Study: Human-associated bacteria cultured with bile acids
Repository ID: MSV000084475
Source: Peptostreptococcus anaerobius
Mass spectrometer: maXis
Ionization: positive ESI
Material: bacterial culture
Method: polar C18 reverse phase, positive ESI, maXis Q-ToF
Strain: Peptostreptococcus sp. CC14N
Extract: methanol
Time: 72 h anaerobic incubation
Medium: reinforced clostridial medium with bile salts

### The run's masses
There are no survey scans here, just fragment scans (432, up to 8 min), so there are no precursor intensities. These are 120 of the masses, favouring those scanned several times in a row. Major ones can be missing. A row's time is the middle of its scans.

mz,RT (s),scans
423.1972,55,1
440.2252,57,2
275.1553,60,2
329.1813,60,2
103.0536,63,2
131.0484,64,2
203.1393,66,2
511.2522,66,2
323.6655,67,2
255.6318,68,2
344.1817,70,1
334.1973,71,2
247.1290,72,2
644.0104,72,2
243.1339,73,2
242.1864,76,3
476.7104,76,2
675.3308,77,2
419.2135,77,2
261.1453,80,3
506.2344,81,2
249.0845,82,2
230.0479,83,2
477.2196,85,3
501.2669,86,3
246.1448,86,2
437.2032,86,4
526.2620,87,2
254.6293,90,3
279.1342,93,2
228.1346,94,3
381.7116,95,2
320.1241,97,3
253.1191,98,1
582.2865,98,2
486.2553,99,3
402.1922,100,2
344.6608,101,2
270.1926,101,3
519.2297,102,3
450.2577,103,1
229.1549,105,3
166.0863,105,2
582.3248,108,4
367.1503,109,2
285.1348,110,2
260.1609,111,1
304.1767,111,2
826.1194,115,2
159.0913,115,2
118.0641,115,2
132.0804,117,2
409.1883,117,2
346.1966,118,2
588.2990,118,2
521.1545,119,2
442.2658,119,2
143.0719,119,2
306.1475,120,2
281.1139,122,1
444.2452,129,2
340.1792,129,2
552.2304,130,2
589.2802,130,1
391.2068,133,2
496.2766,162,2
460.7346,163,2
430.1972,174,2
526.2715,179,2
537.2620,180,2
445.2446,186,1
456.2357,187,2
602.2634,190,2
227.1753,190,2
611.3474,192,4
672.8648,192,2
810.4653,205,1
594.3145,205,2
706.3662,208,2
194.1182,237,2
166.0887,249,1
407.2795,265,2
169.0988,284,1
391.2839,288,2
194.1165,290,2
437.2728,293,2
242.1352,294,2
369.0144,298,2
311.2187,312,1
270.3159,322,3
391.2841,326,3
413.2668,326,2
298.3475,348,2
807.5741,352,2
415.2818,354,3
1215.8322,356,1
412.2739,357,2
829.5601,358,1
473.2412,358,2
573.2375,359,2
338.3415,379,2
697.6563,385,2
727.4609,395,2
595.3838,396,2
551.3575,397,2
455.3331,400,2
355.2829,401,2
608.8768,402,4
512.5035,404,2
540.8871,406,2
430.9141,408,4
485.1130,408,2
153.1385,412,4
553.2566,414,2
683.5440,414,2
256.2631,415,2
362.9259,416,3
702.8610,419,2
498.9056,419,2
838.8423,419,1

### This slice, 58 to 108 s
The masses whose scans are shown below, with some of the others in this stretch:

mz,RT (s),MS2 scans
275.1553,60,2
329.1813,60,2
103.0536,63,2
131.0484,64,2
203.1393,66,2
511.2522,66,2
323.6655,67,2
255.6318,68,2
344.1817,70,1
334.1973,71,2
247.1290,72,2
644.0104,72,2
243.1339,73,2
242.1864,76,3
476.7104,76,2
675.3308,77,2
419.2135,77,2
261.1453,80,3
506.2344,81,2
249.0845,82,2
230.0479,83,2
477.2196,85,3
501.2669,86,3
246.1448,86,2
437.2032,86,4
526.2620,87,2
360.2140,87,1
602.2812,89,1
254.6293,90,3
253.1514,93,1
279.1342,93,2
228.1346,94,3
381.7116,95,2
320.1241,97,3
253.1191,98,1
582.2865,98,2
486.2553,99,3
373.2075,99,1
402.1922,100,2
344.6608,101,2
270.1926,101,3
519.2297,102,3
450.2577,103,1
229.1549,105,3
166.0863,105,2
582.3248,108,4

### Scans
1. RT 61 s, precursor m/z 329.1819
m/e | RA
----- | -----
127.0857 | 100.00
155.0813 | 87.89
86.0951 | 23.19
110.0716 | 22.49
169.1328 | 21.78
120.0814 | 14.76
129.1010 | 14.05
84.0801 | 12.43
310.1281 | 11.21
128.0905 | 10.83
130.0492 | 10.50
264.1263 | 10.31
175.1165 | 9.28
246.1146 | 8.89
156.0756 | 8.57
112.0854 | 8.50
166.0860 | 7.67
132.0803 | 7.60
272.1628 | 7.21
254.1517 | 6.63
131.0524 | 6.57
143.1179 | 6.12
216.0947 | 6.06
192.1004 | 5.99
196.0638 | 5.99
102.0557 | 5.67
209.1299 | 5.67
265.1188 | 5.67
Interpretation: Ion C14H25N4O5+, likely [M+H]+ of C14H24N4O5; structure open.
Assigned peaks: m/z 84.0801 C5H10N+; m/z 102.0557 C4H8NO2+; m/z 110.0716 C5H8N3+; m/z 120.0814 C8H10N+; m/z 127.0857 C6H11N2O+; m/z 130.0492 C5H8NO3+ (loss of C9H17N3O2); m/z 132.0803 C9H10N+ (loss of C5H15N3O5); m/z 143.1179 C7H15N2O+ (loss of C7H10N2O4); m/z 155.0813 C7H11N2O2+ (loss of C7H14N2O3); m/z 166.0860 C9H12NO2+ (loss of C5H13N3O3); m/z 169.1328 C9H17N2O+ (loss of C5H8N2O4); m/z 265.1188 C13H17N2O4+
Ranked candidates for C14H24N4O5 [M+H]+: CC(C)C(NC(=O)C1CCCN1C(=O)CN)C(=O)NCC(=O)O (in silico), p=0.13; none of these, p=0.87

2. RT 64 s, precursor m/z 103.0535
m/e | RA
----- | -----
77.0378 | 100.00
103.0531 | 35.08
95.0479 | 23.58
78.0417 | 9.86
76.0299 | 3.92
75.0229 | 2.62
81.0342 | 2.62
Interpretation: The ion is C8H7+.
Assigned peaks: m/z 77.0378 C6H5+ (loss of C2H2); m/z 103.0531 C8H7+ (precursor)

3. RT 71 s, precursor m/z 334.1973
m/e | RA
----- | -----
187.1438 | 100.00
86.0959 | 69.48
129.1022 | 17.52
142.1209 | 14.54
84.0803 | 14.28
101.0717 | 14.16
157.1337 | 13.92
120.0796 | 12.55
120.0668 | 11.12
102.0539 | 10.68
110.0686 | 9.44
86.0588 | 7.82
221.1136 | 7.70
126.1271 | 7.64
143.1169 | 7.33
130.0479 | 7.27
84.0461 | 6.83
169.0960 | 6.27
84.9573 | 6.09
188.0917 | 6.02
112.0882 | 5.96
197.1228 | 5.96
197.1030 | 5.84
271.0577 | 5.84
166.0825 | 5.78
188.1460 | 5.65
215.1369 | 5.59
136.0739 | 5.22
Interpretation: Ion C14H28N3O6+, likely [M+H]+ of C14H27N3O6; structure open.
Assigned peaks: m/z 84.0803 C5H10N+; m/z 86.0959 C5H12N+; m/z 101.0717 C4H9N2O+; m/z 126.1271 C8H16N+; m/z 129.1022 C6H13N2O+; m/z 143.1169 C7H15N2O+ (loss of C7H13NO5); m/z 157.1337 C8H17N2O+ (loss of C6H11NO5); m/z 166.0825 C4H12N3O4+ (loss of C10H16O2); m/z 187.1438 C9H19N2O2+ (loss of C5H9NO4); m/z 188.0917 C8H14NO4+ (loss of C6H14N2O2); m/z 197.1030 C7H17O6+ (loss of C7H11N3); m/z 221.1136 C8H17N2O5+ (loss of C6H11NO)
Ranked candidates for C14H27N3O6 [M+H]+: Leu-Thr-Thr, CC(C)CC(N)C(=O)NC(C(=O)NC(C(=O)O)C(C)O)C(C)O, p=0.15; Ile-Thr-Thr, CCC(C)C(N)C(=O)NC(C(=O)NC(C(=O)O)C(C)O)C(C)O, p=0.09; none of these, p=0.76

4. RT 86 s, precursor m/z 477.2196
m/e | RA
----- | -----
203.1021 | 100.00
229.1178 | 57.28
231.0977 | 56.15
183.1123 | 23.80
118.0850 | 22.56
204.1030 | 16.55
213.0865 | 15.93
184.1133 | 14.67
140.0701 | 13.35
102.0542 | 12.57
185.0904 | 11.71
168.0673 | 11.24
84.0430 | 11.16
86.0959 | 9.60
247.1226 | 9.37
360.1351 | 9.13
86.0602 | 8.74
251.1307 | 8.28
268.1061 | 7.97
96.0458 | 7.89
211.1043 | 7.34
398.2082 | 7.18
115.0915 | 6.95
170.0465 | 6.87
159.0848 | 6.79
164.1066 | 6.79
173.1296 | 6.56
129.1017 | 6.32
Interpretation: Ion C19H33N4O10+, likely [M+H]+ of C19H32N4O10; structure open.
Assigned peaks: m/z 86.0602 C4H8NO+; m/z 86.0959 C5H12N+; m/z 102.0542 C4H8NO2+; m/z 129.1017 C6H13N2O+; m/z 140.0701 C7H10NO2+; m/z 164.1066 C10H14NO+; m/z 168.0673 C11H8N2+•; m/z 183.1123 C9H15N2O2+; m/z 203.1021 C8H15N2O4+; m/z 211.1043 C5H15N4O5+; m/z 213.0865 C9H13N2O4+; m/z 229.1178 C10H17N2O4+; m/z 231.0977 C9H15N2O5+; m/z 247.1226 C17H15N2+
Ranked candidates for C19H32N4O10 [M+H]+: CC(C)C(NC(=O)C(CCC(=O)O)NC(=O)C(CCC(=O)O)NC(=O)C(N)C(C)O)C(=O)O (in silico), p=0.14; none of these, p=0.86

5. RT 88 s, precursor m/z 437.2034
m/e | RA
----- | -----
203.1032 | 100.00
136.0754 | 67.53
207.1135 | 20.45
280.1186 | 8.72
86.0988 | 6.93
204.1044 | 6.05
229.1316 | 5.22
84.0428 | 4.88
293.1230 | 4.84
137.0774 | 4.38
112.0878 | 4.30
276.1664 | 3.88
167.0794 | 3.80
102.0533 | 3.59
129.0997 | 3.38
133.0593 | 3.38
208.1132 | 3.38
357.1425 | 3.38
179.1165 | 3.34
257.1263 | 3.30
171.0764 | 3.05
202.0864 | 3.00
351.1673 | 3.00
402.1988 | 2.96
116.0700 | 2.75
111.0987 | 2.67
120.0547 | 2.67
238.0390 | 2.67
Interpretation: Ion C20H29N4O7+, likely [M+H]+ of C20H28N4O7; structure open.
Assigned peaks: m/z 136.0754 C8H10NO+; m/z 203.1032 C8H15N2O4+; m/z 207.1135 C11H15N2O2+; m/z 280.1186 C14H18NO5+ (loss of C6H11N3O2); m/z 293.1230 C13H17N4O4+ (loss of C7H12O3)

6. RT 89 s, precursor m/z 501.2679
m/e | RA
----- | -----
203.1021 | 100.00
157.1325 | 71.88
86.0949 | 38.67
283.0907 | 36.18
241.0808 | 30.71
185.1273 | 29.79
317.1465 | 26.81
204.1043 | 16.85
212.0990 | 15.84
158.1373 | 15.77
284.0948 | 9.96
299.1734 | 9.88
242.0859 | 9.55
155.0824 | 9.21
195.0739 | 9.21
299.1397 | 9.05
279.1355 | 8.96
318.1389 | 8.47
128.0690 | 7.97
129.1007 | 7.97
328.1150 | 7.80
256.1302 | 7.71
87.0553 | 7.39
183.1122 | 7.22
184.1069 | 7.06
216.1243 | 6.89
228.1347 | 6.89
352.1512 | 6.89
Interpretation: Ion C21H37N6O8+, likely [M+H]+ of C21H36N6O8; structure open. Likely class: Polypeptides.
Assigned peaks: m/z 87.0553 C3H7N2O+; m/z 155.0824 C7H11N2O2+; m/z 183.1122 C9H15N2O2+; m/z 203.1021 C8H15N2O4+; m/z 216.1243 C11H14N5+; m/z 228.1347 C10H18N3O3+; m/z 241.0808 C10H13N2O5+; m/z 279.1355 C14H19N2O4+; m/z 283.0907 C10H13N5O5+•; m/z 317.1465 C12H21N4O6+ (loss of C9H16N2O2); m/z 318.1389 C11H20N5O6+ (loss of C10H17NO2); m/z 328.1150 C13H18N3O7+ (loss of C8H19N3O); m/z 352.1512 C16H22N3O6+ (loss of C5H15N3O2)
Ranked candidates for C21H36N6O8 [M+H]+: CC(C)CC(NC(=O)C(C)N)C(=O)NC(CC(N)=O)C(=O)N1CCCC1C(=O)NC(CO)C(=O)O (in silico), p=0.07; CCC(C)C(NC(=O)C(C)N)C(=O)NC(CC(N)=O)C(=O)N1CCCC1C(=O)NC(CO)C(=O)O (in silico), p=0.04; none of these, p=0.89

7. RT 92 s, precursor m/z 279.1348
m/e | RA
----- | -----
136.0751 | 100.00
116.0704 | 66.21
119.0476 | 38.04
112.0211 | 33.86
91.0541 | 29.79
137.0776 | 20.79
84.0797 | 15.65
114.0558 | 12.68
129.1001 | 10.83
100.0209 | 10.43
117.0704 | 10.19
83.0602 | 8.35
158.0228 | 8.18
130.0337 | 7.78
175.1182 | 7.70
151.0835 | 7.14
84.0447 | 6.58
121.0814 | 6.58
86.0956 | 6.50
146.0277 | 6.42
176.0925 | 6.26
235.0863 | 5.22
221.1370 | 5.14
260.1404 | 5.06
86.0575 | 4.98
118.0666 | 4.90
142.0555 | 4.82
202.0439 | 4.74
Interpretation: tyrosyl-proline, NC(Cc1ccc(O)cc1)C(=O)N1CCCC1C(=O)O or a close isomer (C14H18N2O4, [M+H]+).
Assigned peaks: m/z 83.0602 C4H7N2+ (loss of C10H12O4); m/z 84.0447 C4H6NO+ (loss of C10H13NO3); m/z 86.0956 C5H12N+ (loss of C9H7NO4); m/z 91.0541 C7H7+ (loss of C7H12N2O4); m/z 114.0558 C5H8NO2+ (loss of C9H11NO2); m/z 116.0704 C5H10NO2+ (loss of C9H9NO2); m/z 117.0704 C9H9+ (loss of C5H10N2O4); m/z 136.0751 C8H10NO+ (loss of C6H9NO3); m/z 176.0925 C7H14NO4+ (loss of C7H5N)

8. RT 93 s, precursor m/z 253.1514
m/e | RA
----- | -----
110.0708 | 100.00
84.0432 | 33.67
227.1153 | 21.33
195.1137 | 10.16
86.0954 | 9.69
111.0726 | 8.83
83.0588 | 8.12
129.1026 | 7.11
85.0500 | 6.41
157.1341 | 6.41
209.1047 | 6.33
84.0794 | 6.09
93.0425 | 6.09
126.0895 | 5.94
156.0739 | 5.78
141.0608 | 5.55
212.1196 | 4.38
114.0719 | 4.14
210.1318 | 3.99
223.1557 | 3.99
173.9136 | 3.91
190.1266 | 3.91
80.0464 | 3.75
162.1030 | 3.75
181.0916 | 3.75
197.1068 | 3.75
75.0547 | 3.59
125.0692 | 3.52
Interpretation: Ion C11H22N2NaO3+, likely [M+Na]+ of C11H22N2O3; structure open. Another ion of the same compound would help confirm this.
Assigned peaks: m/z 83.0588 C2H8N2Na+ (loss of C9H14O3); m/z 93.0425 C3H6N2Na+ (loss of C8H16O3); m/z 126.0895 C5H13NNaO+ (loss of C6H9NO2); m/z 129.1026 C6H13N2O+ (loss of C5H9NaO2); m/z 157.1341 C8H17N2O+ (loss of C3H5NaO2)

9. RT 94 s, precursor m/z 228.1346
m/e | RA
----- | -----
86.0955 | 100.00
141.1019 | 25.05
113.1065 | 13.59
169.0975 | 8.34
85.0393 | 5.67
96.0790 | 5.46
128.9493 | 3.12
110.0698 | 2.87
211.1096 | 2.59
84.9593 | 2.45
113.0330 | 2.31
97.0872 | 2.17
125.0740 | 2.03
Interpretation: The ion is C10H18N3O3+.
Assigned peaks: m/z 85.0393 C3H5N2O+ (loss of C7H13NO2); m/z 86.0955 C5H12N+ (loss of C5H6N2O3); m/z 113.1065 C6H13N2+ (loss of C4H5NO3); m/z 141.1019 C7H13N2O+ (loss of C3H5NO2); m/z 169.0975 C8H13N2O2+ (loss of C2H5NO)
Ranked candidates for C10H17N3O3 [M+H]+: CC(C)CC1NC(=O)C(CC(N)=O)NC1=O, p=0.07; Cordycedipeptide A, CCC(C)C1NC(=O)C(CC(N)=O)NC1=O, p=0.06; none of these, p=0.87

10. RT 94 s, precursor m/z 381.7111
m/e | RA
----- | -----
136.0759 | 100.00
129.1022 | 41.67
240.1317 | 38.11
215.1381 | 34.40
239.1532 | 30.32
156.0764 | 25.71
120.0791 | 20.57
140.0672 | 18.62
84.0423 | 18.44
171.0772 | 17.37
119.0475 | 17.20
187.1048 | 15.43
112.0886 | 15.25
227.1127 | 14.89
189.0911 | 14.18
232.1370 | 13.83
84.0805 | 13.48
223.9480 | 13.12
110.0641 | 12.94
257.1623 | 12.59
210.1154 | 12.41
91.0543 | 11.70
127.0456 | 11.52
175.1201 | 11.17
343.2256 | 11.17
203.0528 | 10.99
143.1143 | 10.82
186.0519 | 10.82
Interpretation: Fragments with one fitting formula: 156.0764 C6H10N3O2+, 136.0759 C8H10NO+, 91.0543 C7H7+, 84.0805 C5H10N+. Formula: undetermined. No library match.

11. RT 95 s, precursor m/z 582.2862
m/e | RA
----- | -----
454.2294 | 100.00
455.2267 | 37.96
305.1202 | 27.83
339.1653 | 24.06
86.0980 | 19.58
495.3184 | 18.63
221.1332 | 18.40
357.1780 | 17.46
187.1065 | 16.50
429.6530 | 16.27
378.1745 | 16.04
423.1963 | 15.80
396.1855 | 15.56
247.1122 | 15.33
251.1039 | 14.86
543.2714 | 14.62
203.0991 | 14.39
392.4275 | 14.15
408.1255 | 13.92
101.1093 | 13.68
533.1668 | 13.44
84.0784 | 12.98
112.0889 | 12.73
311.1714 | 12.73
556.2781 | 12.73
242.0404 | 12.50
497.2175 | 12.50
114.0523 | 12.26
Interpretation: Ion formula probably C25H40N7O9+. This scan alone may not settle the call.
Assigned peaks: m/z 221.1332 C17H17+; m/z 242.0404 C8H8N3O6+; m/z 247.1122 C18H15O+; m/z 305.1202 C9H17N6O6+; m/z 357.1780 C15H25N4O6+; m/z 408.1255 C15H18N7O7+ (loss of C10H22O2); m/z 454.2294 C20H32N5O7+ (loss of C5H8N2O2)

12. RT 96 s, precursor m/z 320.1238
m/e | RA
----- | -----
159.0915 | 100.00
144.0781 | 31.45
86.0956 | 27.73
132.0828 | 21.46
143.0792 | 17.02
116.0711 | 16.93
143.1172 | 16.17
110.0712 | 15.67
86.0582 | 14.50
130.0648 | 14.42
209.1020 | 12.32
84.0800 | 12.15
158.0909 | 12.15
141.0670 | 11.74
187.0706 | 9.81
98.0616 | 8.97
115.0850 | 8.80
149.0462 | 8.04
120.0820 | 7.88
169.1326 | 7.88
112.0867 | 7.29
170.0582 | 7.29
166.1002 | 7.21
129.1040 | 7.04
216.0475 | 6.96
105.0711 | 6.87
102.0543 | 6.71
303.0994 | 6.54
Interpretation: [M+H]+ of C15H17N3O5; a weak lead is Tryptophyl-Aspartate, NC(Cc1c[nH]c2ccccc12)C(=O)NC(CC(=O)O)C(=O)O or something close to it.
Assigned peaks: m/z 84.0800 C5H10N+; m/z 86.0956 C5H12N+; m/z 102.0543 C4H8NO2+; m/z 110.0712 C5H8N3+; m/z 112.0867 C5H10N3+; m/z 116.0711 C5H10NO2+; m/z 130.0648 C9H8N+ (loss of C6H10N2O5); m/z 159.0915 C10H11N2+ (loss of C5H7NO5); m/z 187.0706 C7H11N2O4+ (loss of C8H7NO)

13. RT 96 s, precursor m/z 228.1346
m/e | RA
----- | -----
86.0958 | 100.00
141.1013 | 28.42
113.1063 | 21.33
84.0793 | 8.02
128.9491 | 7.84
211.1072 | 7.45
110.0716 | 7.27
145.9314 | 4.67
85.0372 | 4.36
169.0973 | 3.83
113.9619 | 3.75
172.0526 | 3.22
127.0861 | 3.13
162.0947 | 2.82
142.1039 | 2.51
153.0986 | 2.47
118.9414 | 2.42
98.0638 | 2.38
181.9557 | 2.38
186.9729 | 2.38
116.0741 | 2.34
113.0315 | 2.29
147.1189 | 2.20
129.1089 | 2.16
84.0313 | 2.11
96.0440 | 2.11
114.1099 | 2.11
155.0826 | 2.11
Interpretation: Ion C10H18N3O3+, likely [M+H]+ of C10H17N3O3; structure open. Likely class: Carboxylic acids and derivatives. This scan alone may not settle the call.
Assigned peaks: m/z 86.0958 C5H12N+ (loss of C5H6N2O3); m/z 110.0716 C5H8N3+ (loss of C5H10O3); m/z 141.1013 C7H13N2O+ (loss of C3H5NO2); m/z 211.1072 C10H15N2O3+ (loss of NH3)
Ranked candidates for C10H17N3O3 [M+H]+: CC(C)CC1NC(=O)C(CC(N)=O)NC1=O, p=0.12; Cordycedipeptide A, CCC(C)C1NC(=O)C(CC(N)=O)NC1=O, p=0.12; none of these, p=0.76

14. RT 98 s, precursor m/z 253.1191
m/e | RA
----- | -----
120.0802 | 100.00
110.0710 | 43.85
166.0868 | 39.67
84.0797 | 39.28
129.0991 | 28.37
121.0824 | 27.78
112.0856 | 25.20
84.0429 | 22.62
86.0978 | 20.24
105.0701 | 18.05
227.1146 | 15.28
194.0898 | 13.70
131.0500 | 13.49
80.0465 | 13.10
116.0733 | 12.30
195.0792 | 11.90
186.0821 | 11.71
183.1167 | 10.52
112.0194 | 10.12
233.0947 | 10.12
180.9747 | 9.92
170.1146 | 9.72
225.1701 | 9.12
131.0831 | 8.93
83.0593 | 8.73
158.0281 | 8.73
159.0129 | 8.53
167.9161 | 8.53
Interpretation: Ion formula probably C12H17N2O4+.

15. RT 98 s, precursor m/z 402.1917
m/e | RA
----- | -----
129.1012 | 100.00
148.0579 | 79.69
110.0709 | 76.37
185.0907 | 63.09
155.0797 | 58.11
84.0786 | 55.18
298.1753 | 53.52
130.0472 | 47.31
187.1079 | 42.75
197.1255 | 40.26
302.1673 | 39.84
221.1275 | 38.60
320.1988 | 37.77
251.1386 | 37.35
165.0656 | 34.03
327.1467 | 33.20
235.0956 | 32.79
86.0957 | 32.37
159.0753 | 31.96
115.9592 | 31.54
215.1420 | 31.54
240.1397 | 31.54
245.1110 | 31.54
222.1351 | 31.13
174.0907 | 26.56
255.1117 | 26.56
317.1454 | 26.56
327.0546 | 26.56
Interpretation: Losses from the precursor: C6H10O5 to 240.1397. Fragments with one fitting formula: 110.0709 C5H8N3+, 86.0957 C5H12N+. Formula: undetermined. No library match.

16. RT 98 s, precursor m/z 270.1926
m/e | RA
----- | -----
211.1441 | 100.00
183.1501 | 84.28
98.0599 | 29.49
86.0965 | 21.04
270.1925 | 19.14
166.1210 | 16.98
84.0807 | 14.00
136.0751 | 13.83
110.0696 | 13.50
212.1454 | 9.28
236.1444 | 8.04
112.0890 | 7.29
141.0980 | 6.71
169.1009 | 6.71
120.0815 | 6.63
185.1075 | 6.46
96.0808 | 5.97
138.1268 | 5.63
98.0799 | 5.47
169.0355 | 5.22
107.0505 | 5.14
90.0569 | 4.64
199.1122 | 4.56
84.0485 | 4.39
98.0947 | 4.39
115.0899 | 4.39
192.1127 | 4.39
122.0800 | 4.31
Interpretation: Ion C12H24N5O2+, likely [M+H]+ of C12H23N5O2; structure open. Likely class: Carboxylic acids and derivatives.
Assigned peaks: m/z 84.0807 C5H10N+ (loss of C7H14N4O2); m/z 86.0965 C5H12N+ (loss of C7H12N4O2); m/z 96.0808 C6H10N+ (loss of C6H14N4O2); m/z 98.0599 C5H8NO+ (loss of C7H16N4O); m/z 120.0815 C8H10N+ (loss of C4H14N4O2); m/z 136.0751 C8H10NO+ (loss of C4H14N4O); m/z 138.1268 C9H16N+ (loss of C3H8N4O2); m/z 166.1210 C8H14N4+•; m/z 183.1501 C10H19N2O+ (loss of C2H5N3O); m/z 192.1127 C10H14N3O+; m/z 211.1441 C11H19N2O2+ (loss of CH5N3); m/z 270.1925 C12H24N5O2+ (precursor)
Ranked candidates for C12H23N5O2 [M+H]+: cyclo(L-Leu-Arg), CC(C)CC1NC(=O)C(CCCNC(=N)N)NC1=O, p=0.49; CCC(C)C1NC(=O)C(CCCNC(=N)N)NC1=O (in silico), p=0.08; none of these, p=0.43

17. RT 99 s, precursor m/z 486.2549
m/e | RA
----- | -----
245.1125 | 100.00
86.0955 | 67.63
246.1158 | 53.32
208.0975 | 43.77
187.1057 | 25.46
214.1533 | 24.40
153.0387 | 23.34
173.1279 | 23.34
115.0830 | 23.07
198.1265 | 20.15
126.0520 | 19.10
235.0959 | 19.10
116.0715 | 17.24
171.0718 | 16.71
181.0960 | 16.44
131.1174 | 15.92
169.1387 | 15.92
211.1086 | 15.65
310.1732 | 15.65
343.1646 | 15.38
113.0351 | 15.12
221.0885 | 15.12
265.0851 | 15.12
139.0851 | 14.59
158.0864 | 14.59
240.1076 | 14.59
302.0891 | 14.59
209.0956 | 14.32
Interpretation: Ion formula probably C21H36N5O8+. This scan alone may not settle the call.
Assigned peaks: m/z 86.0955 C5H12N+; m/z 113.0351 C4H5N2O2+; m/z 116.0715 C5H10NO2+; m/z 131.1174 C6H15N2O+; m/z 139.0851 C5H9N5+•; m/z 153.0387 C4H9O6+; m/z 173.1279 C8H17N2O2+; m/z 181.0960 C7H11N5O+•; m/z 198.1265 C14H16N+; m/z 208.0975 C11H14NO3+; m/z 209.0956 C15H13O+; m/z 211.1086 C10H15N2O3+; m/z 221.0885 C6H13N4O5+; m/z 235.0959 C13H15O4+; m/z 245.1125 C10H17N2O5+; m/z 246.1158 C17H14N2+•; m/z 265.0851 C17H13O3+; m/z 310.1732 C10H24N5O6+ (loss of C11H12O2); m/z 343.1646 C19H23N2O4+

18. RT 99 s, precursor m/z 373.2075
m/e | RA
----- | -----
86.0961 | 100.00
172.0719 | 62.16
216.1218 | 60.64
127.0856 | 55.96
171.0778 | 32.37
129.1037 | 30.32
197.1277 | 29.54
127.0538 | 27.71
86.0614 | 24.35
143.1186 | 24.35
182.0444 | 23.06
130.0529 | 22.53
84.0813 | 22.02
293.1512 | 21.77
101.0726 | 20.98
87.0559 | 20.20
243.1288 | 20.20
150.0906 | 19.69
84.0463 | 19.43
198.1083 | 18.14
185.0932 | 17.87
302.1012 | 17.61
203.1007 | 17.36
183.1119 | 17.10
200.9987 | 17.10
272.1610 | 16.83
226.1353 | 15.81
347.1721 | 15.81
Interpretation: Ion formula probably C16H29N4O6+. This scan alone may not settle the call.
Assigned peaks: m/z 84.0813 C5H10N+; m/z 86.0961 C5H12N+; m/z 87.0559 C3H7N2O+; m/z 127.0538 C10H7+; m/z 127.0856 C6H11N2O+; m/z 130.0529 C8H6N2+•; m/z 143.1186 C7H15N2O+; m/z 150.0906 C9H12NO+; m/z 172.0719 C6H10N3O3+; m/z 182.0444 C8H8NO4+ (loss of C8H21N3O2); m/z 183.1119 C9H15N2O2+ (loss of C7H14N2O4); m/z 185.0932 C8H13N2O3+ (loss of C8H16N2O3); m/z 197.1277 C10H17N2O2+ (loss of C6H12N2O4); m/z 198.1083 C5H16N3O5+ (loss of C11H13NO); m/z 243.1288 C6H19N4O6+ (loss of C10H10); m/z 272.1610 C12H22N3O4+ (loss of C4H7NO2); m/z 293.1512 C15H21N2O4+

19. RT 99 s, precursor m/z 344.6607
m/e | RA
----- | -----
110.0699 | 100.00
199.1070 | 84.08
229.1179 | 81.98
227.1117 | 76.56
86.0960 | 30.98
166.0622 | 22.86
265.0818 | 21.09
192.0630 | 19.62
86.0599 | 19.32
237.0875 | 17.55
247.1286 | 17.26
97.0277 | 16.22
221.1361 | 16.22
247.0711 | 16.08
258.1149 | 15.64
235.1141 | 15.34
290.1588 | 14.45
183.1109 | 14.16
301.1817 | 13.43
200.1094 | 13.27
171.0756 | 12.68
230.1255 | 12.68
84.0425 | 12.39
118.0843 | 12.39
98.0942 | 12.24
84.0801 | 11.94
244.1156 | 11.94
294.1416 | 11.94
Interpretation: Fragments with one fitting formula: 86.0960 C5H12N+, 86.0599 C4H8NO+, 84.0801 C5H10N+. Formula: undetermined. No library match.

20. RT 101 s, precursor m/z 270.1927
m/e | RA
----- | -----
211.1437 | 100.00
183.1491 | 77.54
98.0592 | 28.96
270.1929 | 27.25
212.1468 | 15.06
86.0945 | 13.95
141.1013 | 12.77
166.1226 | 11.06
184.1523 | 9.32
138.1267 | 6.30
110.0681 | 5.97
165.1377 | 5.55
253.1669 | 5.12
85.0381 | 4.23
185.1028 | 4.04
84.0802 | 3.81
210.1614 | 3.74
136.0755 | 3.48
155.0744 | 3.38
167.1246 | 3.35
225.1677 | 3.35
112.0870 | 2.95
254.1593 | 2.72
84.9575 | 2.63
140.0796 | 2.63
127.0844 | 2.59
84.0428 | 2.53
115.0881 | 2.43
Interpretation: Ion C12H24N5O2+, likely [M+H]+ of C12H23N5O2; structure open.
Assigned peaks: m/z 98.0592 C5H8NO+ (loss of C7H16N4O); m/z 138.1267 C9H16N+ (loss of C3H8N4O2); m/z 141.1013 C7H13N2O+ (loss of C5H11N3O); m/z 165.1377 C10H17N2+ (loss of C2H7N3O2); m/z 166.1226 C10H16NO+ (loss of C2H8N4O); m/z 183.1491 C10H19N2O+ (loss of C2H5N3O); m/z 185.1028 C7H13N4O2+ (loss of C5H11N); m/z 211.1437 C11H19N2O2+ (loss of CH5N3); m/z 253.1669 C12H21N4O2+ (loss of NH3); m/z 270.1929 C12H24N5O2+ (precursor)
Ranked candidates for C12H23N5O2 [M+H]+: cyclo(L-Leu-Arg), CC(C)CC1NC(=O)C(CCCNC(=N)N)NC1=O, p=0.44; CCC(C)C1NC(=O)C(CCCNC(=N)N)NC1=O (in silico), p=0.07; none of these, p=0.49

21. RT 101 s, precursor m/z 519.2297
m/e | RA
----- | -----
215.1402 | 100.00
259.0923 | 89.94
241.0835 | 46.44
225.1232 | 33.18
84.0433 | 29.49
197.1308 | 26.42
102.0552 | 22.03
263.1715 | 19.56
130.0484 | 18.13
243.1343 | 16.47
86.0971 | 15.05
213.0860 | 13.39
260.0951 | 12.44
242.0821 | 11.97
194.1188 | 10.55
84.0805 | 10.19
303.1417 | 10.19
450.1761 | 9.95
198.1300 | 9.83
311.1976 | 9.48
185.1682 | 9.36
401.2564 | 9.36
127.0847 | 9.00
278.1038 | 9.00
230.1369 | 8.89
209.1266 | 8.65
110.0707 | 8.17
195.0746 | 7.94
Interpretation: Ion C21H35N4O11+, likely [M+H]+ of C21H34N4O11; structure open.
Assigned peaks: m/z 84.0805 C5H10N+; m/z 86.0971 C5H12N+; m/z 102.0552 C4H8NO2+; m/z 110.0707 C5H8N3+; m/z 213.0860 C9H13N2O4+; m/z 215.1402 C10H19N2O3+; m/z 225.1232 C11H17N2O3+; m/z 241.0835 C13H11N3O2+•; m/z 242.0821 C14H12NO3+; m/z 243.1343 C11H19N2O4+; m/z 259.0923 C10H15N2O6+; m/z 263.1715 C10H23N4O4+; m/z 278.1038 C14H16NO5+; m/z 303.1417 C12H21N3O6+•; m/z 311.1976 C16H27N2O4+
Ranked candidates for C21H34N4O11 [M+H]+: CC(C)CC(NC(=O)C(N)CCC(=O)O)C(=O)NC(CCC(=O)O)C(=O)NC(CCC(=O)O)C(=O)O (in silico), p=0.09; CCC(C)C(NC(=O)C(N)CCC(=O)O)C(=O)NC(CCC(=O)O)C(=O)NC(CCC(=O)O)C(=O)O (in silico), p=0.04; none of these, p=0.87

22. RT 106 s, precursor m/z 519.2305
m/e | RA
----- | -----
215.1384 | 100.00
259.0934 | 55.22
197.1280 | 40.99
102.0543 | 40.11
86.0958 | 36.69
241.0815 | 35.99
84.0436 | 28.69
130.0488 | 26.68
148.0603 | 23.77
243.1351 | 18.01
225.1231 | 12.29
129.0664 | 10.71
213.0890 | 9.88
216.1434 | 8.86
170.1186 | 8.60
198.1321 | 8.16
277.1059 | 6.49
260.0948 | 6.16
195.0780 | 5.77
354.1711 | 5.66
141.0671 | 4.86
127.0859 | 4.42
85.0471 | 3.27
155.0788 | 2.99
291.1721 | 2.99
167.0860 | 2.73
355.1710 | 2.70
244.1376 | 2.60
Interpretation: Ion C21H35N4O11+, likely [M+H]+ of C21H34N4O11; structure open.
Assigned peaks: m/z 84.0436 C4H6NO+; m/z 86.0958 C5H12N+; m/z 102.0543 C4H8NO2+; m/z 127.0859 C6H11N2O+; m/z 129.0664 C5H9N2O2+; m/z 148.0603 C5H10NO4+; m/z 170.1186 C9H16NO2+; m/z 197.1280 C10H17N2O2+; m/z 215.1384 C10H19N2O3+; m/z 225.1231 C11H17N2O3+; m/z 241.0815 C10H13N2O5+; m/z 243.1351 C11H19N2O4+; m/z 259.0934 C10H15N2O6+; m/z 277.1059 C15H17O5+
Ranked candidates for C21H34N4O11 [M+H]+: CC(C)CC(NC(=O)C(N)CCC(=O)O)C(=O)NC(CCC(=O)O)C(=O)NC(CCC(=O)O)C(=O)O (in silico), p=0.15; none of these, p=0.85

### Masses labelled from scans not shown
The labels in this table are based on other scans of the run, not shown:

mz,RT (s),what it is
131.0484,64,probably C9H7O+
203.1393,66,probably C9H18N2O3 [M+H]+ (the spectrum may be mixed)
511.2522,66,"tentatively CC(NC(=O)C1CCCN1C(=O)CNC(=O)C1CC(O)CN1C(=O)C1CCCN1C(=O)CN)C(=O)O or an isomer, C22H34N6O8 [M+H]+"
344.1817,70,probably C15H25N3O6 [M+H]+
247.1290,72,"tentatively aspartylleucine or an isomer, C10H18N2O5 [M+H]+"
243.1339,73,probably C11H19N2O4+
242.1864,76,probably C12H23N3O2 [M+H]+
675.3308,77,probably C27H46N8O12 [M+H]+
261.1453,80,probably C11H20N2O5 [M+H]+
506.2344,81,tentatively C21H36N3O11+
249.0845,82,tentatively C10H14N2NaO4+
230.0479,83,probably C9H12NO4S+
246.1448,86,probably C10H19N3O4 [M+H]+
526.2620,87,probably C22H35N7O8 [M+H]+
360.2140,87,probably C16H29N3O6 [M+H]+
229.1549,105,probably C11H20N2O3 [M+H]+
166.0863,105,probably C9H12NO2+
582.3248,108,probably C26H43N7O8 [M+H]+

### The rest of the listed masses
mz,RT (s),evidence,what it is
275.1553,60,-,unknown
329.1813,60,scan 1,probably C14H24N4O5 [M+H]+
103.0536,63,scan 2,C8H7+
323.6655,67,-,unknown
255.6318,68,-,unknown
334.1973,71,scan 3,probably C14H27N3O6 [M+H]+
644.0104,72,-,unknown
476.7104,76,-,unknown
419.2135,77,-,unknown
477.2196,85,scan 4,probably C19H32N4O10 [M+H]+
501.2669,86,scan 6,probably C21H36N6O8 [M+H]+
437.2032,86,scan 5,probably C20H28N4O7 [M+H]+
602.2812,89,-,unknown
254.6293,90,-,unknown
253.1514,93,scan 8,probably C11H22N2O3 [M+Na]+
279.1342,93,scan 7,"tyrosyl-proline or an isomer, C14H18N2O4 [M+H]+"
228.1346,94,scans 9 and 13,probably C10H17N3O3 [M+H]+
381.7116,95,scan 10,unknown
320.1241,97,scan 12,"tentatively Tryptophyl-Aspartate or an isomer, C15H17N3O5 [M+H]+"
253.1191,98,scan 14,tentatively C12H17N2O4+
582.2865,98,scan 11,tentatively C25H40N7O9+
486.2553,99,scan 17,tentatively C21H36N5O8+
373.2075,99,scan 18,tentatively C16H29N4O6+
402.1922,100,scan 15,unknown
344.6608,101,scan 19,unknown
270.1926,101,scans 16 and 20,probably C12H23N5O2 [M+H]+
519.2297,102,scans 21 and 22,probably C21H34N4O11 [M+H]+
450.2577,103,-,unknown